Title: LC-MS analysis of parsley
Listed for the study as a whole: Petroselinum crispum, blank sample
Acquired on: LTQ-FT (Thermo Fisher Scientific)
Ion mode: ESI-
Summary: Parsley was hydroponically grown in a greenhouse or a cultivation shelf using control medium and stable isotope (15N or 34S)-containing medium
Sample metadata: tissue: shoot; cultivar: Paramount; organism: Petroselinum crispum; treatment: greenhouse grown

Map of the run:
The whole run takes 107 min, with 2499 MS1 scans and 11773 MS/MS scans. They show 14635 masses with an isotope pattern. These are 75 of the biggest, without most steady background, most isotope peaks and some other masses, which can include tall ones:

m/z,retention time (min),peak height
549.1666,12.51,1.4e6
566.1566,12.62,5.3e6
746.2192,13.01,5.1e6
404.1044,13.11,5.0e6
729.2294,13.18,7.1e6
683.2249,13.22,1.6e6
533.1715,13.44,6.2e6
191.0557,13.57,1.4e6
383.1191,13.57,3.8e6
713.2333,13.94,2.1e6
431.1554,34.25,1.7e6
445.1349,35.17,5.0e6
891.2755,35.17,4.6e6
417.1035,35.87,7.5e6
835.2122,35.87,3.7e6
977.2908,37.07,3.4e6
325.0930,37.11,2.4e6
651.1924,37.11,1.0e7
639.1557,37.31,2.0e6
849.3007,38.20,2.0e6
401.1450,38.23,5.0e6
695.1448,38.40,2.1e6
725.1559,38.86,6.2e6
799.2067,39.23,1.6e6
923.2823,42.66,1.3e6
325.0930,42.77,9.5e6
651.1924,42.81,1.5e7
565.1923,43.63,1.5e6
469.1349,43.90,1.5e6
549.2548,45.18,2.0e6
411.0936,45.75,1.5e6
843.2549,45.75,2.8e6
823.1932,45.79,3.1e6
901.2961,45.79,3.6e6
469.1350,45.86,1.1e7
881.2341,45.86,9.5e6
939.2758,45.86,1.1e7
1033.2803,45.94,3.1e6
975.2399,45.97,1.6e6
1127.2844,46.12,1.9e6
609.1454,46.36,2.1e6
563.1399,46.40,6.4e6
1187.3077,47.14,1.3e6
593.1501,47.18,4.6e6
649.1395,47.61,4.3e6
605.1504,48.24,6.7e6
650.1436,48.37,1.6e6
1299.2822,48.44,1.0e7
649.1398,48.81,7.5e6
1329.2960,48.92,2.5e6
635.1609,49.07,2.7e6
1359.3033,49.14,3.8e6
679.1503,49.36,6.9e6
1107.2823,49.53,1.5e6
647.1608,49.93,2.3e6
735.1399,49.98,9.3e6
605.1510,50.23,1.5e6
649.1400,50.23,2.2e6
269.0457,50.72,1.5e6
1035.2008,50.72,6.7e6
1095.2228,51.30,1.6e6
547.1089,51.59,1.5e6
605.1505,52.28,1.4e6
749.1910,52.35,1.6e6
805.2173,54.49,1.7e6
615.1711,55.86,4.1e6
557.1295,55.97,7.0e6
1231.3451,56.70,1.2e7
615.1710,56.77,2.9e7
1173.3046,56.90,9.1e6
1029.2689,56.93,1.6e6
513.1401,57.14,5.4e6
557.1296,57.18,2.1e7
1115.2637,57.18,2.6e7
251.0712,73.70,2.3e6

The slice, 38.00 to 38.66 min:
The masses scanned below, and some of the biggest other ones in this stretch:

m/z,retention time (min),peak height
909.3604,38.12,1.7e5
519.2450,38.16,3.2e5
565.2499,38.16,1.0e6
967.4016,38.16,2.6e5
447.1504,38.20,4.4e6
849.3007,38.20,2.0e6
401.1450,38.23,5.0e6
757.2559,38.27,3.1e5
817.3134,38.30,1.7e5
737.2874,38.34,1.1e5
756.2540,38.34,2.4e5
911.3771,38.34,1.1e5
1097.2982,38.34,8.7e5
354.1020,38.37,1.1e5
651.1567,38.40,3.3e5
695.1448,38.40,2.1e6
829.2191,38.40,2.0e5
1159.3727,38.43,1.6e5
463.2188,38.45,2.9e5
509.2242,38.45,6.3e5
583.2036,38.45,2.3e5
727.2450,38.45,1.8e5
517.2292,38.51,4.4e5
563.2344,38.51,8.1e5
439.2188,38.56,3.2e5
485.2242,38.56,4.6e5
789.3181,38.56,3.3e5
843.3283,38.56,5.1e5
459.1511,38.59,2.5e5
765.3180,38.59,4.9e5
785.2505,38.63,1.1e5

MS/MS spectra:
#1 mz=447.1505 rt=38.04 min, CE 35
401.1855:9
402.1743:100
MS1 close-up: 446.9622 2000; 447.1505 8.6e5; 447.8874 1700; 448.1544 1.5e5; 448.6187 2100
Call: The ion is C19H27O12-. Another ion of the same compound would help confirm this. Much of the strong signal is not assigned to this ion.

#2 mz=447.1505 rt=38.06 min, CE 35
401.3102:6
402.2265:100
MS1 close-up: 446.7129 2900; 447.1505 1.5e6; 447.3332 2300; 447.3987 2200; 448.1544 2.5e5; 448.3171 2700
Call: The ion is C19H27O12-. Another ion of the same compound would help confirm this. Much of the strong signal is not assigned to this ion.

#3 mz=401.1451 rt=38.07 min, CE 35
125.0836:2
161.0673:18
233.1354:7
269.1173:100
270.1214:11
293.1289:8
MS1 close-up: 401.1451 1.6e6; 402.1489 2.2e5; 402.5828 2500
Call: The ion is C18H25O10-. This scan alone may not settle the call. (p = 0.94).
Fragment ions: 269.1173 = C17H17O3-

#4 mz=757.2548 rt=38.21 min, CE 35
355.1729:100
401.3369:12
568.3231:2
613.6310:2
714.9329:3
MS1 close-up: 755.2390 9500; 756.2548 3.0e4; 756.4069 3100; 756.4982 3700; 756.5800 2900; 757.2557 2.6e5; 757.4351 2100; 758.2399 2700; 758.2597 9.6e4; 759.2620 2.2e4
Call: Ion formula probably C34H45O19-. This scan alone may not settle the call.

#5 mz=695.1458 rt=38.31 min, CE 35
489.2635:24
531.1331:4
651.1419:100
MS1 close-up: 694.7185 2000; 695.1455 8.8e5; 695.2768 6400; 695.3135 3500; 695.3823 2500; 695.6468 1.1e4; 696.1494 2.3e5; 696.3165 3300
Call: Ion formula probably C30H31O19-. This scan alone may not settle the call. Much of the strong signal is not assigned to this ion.

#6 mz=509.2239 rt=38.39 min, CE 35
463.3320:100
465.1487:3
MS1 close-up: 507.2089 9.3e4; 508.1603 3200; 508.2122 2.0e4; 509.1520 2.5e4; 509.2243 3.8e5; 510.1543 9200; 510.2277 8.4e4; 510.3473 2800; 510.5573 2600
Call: Ion formula probably C22H37O13-. Another ion of the same compound would help confirm this. Much of the strong signal is not assigned to this ion.

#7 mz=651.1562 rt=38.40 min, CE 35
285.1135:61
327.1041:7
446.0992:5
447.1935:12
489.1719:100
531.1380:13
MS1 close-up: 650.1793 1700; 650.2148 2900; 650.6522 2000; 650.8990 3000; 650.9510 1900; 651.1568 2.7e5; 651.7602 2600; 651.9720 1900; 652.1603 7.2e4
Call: Ion formula probably C29H31O17-. This scan alone may not settle the call.

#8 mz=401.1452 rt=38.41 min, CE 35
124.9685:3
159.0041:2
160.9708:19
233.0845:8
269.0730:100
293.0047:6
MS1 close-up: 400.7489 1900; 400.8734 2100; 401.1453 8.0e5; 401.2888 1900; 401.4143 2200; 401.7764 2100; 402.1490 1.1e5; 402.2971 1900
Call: Formula C20H23FN4O2S ([M-H]-), rings plus double bonds: 11. No structure assigned.
Fragment ions: 160.9708 = C3FN3O2S-• | 233.0845 = C11H10FN4O- (loss of C9H12OS) | 269.0730 = C15H10FN2O2- (loss of C5H12N2S)

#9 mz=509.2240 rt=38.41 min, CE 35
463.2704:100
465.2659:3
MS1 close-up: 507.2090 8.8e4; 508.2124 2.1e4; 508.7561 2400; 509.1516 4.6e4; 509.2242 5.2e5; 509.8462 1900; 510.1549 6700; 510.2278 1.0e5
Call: Ion formula probably C22H37O13-. Another ion of the same compound would help confirm this. Much of the strong signal is not assigned to this ion.

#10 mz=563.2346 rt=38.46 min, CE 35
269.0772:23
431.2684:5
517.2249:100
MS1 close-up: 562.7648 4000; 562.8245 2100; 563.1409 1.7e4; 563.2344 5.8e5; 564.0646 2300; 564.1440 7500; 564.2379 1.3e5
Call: The ion is C25H39O14-. This scan alone may not settle the call.

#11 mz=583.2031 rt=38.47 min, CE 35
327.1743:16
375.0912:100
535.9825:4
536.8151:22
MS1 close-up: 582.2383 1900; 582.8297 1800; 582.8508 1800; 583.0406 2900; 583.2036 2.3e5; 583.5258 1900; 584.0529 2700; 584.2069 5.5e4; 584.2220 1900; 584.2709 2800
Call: Ion formula probably C27H35O14-. This scan alone may not settle the call.

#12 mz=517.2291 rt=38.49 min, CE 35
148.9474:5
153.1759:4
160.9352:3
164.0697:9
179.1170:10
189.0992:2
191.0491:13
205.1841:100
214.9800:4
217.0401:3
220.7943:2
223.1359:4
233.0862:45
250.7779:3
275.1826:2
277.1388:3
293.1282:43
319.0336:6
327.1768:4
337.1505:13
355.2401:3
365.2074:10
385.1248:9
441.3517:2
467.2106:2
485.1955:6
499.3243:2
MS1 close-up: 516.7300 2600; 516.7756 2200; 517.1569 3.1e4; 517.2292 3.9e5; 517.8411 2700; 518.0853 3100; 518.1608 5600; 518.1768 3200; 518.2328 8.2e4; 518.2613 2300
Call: Ion formula probably C24H37O12-. Another ion of the same compound would help confirm this. Much of the strong signal is not assigned to this ion.

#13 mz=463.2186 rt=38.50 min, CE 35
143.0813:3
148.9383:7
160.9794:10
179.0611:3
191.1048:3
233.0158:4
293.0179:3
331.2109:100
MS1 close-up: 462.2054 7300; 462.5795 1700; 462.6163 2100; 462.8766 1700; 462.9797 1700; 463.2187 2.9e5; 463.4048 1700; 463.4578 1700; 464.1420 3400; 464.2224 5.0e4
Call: Ion formula probably C21H35O11-. This scan alone may not settle the call.

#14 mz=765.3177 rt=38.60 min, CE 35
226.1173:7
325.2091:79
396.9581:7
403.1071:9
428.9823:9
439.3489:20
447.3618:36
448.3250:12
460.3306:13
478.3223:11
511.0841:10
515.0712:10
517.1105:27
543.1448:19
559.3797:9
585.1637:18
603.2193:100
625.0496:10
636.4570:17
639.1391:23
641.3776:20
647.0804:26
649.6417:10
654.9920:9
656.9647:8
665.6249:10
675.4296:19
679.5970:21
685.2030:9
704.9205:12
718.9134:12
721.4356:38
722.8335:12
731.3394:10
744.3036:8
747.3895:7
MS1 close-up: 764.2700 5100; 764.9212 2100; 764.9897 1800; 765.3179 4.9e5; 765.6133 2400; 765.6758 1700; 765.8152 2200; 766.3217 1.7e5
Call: Ion formula probably C34H53O19-. This scan alone may not settle the call. Much of the strong signal is not assigned to this ion.

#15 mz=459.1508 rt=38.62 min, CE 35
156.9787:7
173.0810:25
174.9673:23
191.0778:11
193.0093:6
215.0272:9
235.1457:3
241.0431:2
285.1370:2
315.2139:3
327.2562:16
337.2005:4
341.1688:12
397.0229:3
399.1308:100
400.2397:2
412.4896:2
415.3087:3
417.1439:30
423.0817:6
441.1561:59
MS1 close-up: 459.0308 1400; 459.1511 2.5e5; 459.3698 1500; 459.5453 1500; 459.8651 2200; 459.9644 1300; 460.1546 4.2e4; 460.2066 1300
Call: Ion formula probably C20H27O12-.

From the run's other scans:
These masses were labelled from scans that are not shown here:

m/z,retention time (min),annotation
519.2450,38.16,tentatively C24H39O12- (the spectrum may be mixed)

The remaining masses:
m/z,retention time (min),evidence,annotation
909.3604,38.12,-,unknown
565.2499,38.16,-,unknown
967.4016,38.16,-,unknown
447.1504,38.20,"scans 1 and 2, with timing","probably C19H27O12- (the spectrum may be mixed), though it may just be [M+HCOO]- of the molecule that gives 401.1450 (C20H23FN4O2S)"
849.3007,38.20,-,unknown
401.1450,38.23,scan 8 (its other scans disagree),probably C20H23FN4O2S [M-H]-
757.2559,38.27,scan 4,tentatively C34H45O19-
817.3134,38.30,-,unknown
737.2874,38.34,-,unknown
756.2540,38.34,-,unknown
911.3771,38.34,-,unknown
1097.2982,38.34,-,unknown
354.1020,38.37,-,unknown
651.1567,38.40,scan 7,tentatively C29H31O17-
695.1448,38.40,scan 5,tentatively C30H31O19- (the spectrum may be mixed)
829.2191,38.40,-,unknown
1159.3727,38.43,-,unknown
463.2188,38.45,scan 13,tentatively C21H35O11-
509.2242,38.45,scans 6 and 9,tentatively C22H37O13- (the spectrum may be mixed)
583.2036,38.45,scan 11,tentatively C27H35O14-
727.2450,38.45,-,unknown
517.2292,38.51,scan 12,tentatively C24H37O12- (the spectrum may be mixed)
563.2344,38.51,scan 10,probably C25H39O14-
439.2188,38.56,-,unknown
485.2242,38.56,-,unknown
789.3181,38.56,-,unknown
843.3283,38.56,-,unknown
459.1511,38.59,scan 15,tentatively C20H27O12-
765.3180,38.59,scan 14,tentatively C34H53O19- (the spectrum may be mixed)
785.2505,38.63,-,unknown